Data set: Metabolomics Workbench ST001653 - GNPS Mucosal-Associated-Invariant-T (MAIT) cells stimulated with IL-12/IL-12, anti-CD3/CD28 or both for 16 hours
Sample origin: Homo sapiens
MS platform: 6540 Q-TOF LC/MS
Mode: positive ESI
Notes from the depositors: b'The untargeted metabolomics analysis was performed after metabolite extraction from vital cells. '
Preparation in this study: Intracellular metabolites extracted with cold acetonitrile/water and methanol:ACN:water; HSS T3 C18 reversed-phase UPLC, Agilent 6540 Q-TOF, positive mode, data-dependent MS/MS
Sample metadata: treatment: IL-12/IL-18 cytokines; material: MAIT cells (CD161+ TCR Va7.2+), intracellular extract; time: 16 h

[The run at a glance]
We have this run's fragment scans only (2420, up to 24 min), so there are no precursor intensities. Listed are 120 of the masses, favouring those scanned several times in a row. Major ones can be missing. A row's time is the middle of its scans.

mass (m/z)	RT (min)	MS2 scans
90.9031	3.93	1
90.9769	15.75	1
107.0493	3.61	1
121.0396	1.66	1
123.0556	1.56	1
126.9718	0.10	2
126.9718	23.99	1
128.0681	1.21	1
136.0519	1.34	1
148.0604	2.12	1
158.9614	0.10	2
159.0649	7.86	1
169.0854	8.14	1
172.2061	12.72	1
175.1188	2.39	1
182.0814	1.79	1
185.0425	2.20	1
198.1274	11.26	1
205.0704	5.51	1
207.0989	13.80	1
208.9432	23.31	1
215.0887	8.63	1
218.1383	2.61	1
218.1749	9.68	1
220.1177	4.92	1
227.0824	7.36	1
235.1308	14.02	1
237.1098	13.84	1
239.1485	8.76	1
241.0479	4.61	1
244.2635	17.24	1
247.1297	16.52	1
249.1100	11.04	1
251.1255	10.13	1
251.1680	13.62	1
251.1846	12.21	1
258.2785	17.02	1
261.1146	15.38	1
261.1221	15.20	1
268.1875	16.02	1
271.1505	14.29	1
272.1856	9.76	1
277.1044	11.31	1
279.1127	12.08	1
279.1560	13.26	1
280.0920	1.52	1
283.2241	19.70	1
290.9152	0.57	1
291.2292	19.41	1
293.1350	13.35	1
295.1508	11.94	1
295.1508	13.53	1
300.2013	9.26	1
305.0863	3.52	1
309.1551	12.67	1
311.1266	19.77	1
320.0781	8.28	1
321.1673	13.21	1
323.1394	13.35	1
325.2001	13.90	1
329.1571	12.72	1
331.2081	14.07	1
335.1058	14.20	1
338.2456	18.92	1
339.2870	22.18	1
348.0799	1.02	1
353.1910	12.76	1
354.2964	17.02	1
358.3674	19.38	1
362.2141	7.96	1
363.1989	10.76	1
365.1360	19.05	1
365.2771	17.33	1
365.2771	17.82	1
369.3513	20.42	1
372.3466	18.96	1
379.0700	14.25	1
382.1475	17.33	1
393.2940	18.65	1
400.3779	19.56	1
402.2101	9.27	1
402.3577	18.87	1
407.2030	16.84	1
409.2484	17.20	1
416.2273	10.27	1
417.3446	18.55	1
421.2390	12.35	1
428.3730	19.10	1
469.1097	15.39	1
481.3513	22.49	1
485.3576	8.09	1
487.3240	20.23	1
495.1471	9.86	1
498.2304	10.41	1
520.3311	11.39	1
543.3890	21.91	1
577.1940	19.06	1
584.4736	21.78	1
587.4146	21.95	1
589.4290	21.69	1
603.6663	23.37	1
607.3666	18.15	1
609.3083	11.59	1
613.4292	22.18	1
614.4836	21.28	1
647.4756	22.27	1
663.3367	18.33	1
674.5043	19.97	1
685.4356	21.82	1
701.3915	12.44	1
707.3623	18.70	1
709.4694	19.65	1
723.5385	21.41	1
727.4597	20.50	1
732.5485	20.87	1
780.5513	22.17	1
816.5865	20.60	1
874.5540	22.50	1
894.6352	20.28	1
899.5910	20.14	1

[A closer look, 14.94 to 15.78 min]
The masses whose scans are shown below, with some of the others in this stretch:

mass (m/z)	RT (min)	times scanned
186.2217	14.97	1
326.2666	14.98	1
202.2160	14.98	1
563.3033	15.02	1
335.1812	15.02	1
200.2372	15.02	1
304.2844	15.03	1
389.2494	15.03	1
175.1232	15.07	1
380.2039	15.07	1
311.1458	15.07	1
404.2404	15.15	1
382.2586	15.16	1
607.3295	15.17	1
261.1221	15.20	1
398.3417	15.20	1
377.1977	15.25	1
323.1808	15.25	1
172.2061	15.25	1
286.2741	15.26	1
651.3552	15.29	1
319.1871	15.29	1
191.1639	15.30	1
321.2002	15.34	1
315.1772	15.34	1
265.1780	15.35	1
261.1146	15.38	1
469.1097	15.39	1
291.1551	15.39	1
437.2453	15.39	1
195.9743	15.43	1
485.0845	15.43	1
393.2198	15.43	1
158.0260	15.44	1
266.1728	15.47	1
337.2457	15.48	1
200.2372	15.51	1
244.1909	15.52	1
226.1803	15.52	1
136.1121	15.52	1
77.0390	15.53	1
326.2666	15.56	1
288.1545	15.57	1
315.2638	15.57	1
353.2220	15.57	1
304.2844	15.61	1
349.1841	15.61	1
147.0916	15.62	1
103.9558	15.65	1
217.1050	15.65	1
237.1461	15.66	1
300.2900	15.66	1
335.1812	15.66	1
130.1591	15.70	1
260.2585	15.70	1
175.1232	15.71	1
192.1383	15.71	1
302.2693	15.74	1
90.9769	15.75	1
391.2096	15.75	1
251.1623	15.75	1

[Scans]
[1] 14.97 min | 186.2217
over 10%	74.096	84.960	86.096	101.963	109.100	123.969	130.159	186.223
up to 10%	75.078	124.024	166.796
The ion is C12H28N+.
Annotated peaks:
  74.096 C4H12N+ (loss of C8H16)
  86.096 C5H12N+ (loss of C7H16)
  130.159 C8H20N+ (loss of C4H8)
  186.223 C12H28N+ precursor

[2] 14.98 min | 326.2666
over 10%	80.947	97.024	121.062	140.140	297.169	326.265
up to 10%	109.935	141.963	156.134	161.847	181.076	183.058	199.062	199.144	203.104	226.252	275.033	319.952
The ion is C17H37NNaO3+. Another ion of the same compound would help confirm this.

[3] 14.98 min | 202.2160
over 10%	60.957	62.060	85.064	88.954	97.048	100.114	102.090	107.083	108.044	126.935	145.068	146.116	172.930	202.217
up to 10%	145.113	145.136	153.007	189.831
Ion formula probably C12H28NO+.

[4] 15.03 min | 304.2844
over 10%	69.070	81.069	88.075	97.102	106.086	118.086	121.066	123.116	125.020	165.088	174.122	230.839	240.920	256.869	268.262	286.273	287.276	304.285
The ion is C17H38NO3+.

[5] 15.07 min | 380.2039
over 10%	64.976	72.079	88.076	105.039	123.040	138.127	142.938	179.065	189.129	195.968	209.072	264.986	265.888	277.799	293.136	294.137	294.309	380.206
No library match. Formula: undetermined.

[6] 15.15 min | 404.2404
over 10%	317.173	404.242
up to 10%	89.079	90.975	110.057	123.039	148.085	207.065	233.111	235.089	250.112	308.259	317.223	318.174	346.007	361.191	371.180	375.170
Ion formula probably C21H35NNaO5+. Another ion of the same compound would help confirm this.

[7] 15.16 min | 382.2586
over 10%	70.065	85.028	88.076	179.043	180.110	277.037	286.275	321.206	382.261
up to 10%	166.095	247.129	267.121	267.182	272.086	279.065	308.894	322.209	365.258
Ion formula probably C21H36NO5+.
Annotated peaks:
  70.065 C4H8N+
  85.028 C4H5O2+
  88.076 C4H10NO+
  321.206 C19H29O4+ (loss of C2H7NO)
  382.261 C21H36NO5+ precursor

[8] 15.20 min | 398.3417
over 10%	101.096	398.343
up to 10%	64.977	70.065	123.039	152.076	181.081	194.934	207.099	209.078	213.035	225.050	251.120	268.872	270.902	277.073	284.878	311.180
Ion formula probably C27H44NO+.

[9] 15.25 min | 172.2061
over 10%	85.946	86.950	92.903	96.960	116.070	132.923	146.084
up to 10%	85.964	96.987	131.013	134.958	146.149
Ion formula probably C11H26N+. Much of the strong signal is not assigned to this ion.

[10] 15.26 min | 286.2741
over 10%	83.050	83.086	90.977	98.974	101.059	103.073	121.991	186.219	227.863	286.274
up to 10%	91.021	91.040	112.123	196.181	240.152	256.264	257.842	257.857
Ion formula probably C17H36NO2+.

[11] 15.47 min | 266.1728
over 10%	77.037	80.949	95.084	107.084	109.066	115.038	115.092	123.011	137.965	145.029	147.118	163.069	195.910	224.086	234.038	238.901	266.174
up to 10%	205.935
The ion is C13H25NNaO3+. Another ion of the same compound would help confirm this.

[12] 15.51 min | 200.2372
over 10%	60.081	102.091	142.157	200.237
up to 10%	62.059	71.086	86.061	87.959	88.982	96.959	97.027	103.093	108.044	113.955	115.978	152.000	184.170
The ion is C13H30N+. Class: Organonitrogen compounds. This scan alone may not settle the call.
Annotated peaks:
  60.081 C3H10N+ (loss of C10H20)
  71.086 C5H11+ (loss of C8H19N)
  200.237 C13H30N+ precursor
Possible structures for C13H30N [M]+ (probability):
  decyltrimethylammonium ion, CCCCCCCCCC[N+](C)(C)C: 46%
  something else: 54%

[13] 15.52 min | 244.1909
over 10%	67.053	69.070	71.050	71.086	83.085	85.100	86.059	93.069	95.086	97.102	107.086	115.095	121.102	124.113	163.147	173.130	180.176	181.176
The ion is C13H26NO3+.
Annotated peaks:
  69.070 C5H9+ (loss of C8H17NO3)
  71.050 C4H7O+ (loss of C9H19NO2)
  71.086 C5H11+ (loss of C8H15NO3)
  83.085 C6H11+ (loss of C7H15NO3)
  85.100 C6H13+ (loss of C7H13NO3)
  93.069 C7H9+
  95.086 C7H11+ (loss of C6H15NO3)
  107.086 C8H11+
  121.102 C9H13+
  124.113 C8H14N+ (loss of C5H12O3)
  163.147 C12H19+

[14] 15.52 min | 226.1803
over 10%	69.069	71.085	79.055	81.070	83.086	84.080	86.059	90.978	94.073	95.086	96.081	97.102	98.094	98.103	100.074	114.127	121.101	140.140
The ion is C13H24NO2+.
Annotated peaks:
  69.069 C5H9+ (loss of C8H15NO2)
  71.085 C5H11+ (loss of C8H13NO2)
  79.055 C6H7+ (loss of C7H17NO2)
  81.070 C6H9+ (loss of C7H15NO2)
  83.086 C6H11+ (loss of C7H13NO2)
  95.086 C7H11+ (loss of C6H13NO2)
  97.102 C7H13+ (loss of C6H11NO2)
  121.101 C9H13+ (loss of C4H11NO2)

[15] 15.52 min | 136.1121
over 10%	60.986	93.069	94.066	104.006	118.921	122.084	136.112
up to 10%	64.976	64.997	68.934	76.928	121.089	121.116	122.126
Ion formula probably C9H14N+.

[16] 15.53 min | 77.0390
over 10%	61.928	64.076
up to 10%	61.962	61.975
Ion formula probably C6H5+. May be an in-source fragment. Much of the strong signal is not assigned to this ion.

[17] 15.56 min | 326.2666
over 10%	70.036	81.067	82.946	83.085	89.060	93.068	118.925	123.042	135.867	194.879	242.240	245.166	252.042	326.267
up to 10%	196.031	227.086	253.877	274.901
The ion is C17H37NNaO3+. Another ion of the same compound would help confirm this.

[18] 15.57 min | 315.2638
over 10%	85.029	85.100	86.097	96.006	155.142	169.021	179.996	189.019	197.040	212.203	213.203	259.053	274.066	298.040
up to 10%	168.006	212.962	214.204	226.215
Ion formula probably C17H35N2O3+. This scan alone may not settle the call. Much of the strong signal is not assigned to this ion.

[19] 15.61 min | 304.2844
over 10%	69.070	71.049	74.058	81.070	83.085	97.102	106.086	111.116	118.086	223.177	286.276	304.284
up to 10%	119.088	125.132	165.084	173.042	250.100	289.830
Ion C17H38NO3+, likely [M+H]+ of C17H37NO3; structure open.
Annotated peaks:
  69.070 C5H9+
  71.049 C4H7O+
  81.070 C6H9+
  83.085 C6H11+
  97.102 C7H13+
  106.086 C4H12NO2+ (loss of C13H26O)
  111.116 C8H15+
  118.086 C5H12NO2+ (loss of C12H26O)
  125.132 C9H17+
  304.284 C17H38NO3+ precursor
Possible structures for C17H37NO3 [M+H]+ (probability):
  CCCCCCCCCCCC(O)CN(CCO)CCO (in silico): 14%
  CCCCCCCCCC(O)CCCN(CCO)CCO (in silico): 3%
  something else: 83%

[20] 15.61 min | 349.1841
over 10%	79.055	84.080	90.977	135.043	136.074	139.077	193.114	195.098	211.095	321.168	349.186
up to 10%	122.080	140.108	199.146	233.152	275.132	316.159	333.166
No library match. Formula: undetermined.

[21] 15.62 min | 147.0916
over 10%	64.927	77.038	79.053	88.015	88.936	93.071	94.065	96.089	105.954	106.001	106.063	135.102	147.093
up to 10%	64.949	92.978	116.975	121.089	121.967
Ion formula probably C9H11N2+. Much of the strong signal is not assigned to this ion.

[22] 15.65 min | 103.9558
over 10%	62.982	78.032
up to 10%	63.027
Likely inorganic or metal-containing ion.

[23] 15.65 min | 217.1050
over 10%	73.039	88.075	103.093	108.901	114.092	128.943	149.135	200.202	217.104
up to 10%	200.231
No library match. Formula: undetermined.

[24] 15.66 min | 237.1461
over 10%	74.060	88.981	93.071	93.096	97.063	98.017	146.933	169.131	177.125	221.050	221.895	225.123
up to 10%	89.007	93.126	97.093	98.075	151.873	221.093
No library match. Formula: undetermined. Precursor loses C2H4O2 to 177.125.

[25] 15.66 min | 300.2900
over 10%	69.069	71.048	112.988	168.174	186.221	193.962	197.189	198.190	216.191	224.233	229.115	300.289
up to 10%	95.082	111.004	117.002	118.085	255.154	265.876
Ion C18H38NO2+, likely [M+H]+ of C18H37NO2; structure open.

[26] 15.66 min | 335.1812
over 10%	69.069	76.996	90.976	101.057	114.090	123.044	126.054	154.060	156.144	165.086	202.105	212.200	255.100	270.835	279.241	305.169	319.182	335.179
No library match. Formula: undetermined.

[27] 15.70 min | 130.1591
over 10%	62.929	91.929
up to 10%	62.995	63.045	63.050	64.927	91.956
The ion is C8H20N+. This scan alone may not settle the call. Much of the strong signal is not assigned to this ion.

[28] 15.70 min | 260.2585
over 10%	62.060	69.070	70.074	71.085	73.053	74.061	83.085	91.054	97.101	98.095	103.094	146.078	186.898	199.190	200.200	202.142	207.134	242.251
The ion is C15H34NO2+.
Annotated peaks:
  62.060 C2H8NO+ (loss of C13H26O)
  69.070 C5H9+
  71.085 C5H11+ (loss of C10H23NO2)
  74.061 C3H8NO+ (loss of C12H26O)
  83.085 C6H11+
  97.101 C7H13+
  200.200 C12H26NO+ (loss of C3H8O)

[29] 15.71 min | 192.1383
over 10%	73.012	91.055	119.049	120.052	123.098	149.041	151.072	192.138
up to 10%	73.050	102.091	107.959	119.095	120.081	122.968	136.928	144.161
The ion is C12H18NO+.
Annotated peaks:
  91.055 C7H7+ (loss of C5H11NO)
  102.091 C5H12NO+ (loss of C7H6)
  119.049 C8H7O+ (loss of C4H11N)
  192.138 C12H18NO+ precursor

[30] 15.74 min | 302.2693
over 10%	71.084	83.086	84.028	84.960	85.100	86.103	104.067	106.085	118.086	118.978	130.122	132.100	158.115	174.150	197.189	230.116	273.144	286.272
Ion formula probably C17H36NO3+.

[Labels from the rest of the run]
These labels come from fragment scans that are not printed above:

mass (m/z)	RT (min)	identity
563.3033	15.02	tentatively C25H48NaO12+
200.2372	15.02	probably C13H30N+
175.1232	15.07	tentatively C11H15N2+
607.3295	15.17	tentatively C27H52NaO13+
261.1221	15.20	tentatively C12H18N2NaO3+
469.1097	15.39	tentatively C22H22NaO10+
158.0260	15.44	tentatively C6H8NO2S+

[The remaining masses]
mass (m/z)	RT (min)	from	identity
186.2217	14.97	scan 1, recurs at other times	C12H28N+ (perhaps background, or a peak's tail)
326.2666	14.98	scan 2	probably C17H37NNaO3+
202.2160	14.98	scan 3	tentatively C12H28NO+
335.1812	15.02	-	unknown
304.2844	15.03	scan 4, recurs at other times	probably C17H38NO3+ (perhaps background, or a peak's tail)
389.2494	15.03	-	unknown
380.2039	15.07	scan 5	unknown
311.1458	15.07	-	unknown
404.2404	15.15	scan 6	tentatively C21H35NNaO5+
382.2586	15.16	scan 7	tentatively C21H36NO5+
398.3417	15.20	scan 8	tentatively C27H44NO+
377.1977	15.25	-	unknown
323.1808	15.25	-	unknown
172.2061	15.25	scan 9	tentatively C11H26N+ (the spectrum may be mixed)
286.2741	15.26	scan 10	tentatively C17H36NO2+
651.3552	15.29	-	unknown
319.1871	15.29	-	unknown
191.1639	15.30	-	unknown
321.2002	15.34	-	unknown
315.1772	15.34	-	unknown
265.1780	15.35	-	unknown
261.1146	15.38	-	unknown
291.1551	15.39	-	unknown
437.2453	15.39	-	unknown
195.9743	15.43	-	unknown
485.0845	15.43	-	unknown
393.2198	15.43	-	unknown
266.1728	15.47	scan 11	probably C13H25NNaO3+
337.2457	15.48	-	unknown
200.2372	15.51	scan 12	probably C13H30N+
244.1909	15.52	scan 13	C13H26NO3+
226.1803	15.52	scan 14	C13H24NO2+
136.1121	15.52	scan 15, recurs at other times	tentatively C9H14N+ (perhaps background, or a peak's tail)
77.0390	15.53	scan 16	tentatively C6H5+ (the spectrum may be mixed)
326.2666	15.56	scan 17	probably C17H37NNaO3+
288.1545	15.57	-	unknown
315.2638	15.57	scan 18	tentatively C17H35N2O3+ (the spectrum may be mixed)
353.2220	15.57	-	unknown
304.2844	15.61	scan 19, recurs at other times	probably C17H37NO3 [M+H]+ (perhaps background, or a peak's tail)
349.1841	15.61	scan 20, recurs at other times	unknown (perhaps background, or a peak's tail)
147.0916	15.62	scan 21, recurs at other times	tentatively C9H11N2+ (the spectrum may be mixed) (perhaps background, or a peak's tail)
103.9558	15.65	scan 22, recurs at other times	probably an inorganic or metal-containing ion (perhaps background, or a peak's tail)
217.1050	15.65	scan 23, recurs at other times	unknown (perhaps background, or a peak's tail)
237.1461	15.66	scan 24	unknown
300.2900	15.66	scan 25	probably C18H37NO2 [M+H]+
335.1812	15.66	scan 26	unknown
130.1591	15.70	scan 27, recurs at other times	probably C8H20N+ (the spectrum may be mixed) (perhaps background, or a peak's tail)
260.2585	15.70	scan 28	C15H34NO2+
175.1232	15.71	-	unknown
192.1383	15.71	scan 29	C12H18NO+
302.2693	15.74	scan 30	tentatively C17H36NO3+
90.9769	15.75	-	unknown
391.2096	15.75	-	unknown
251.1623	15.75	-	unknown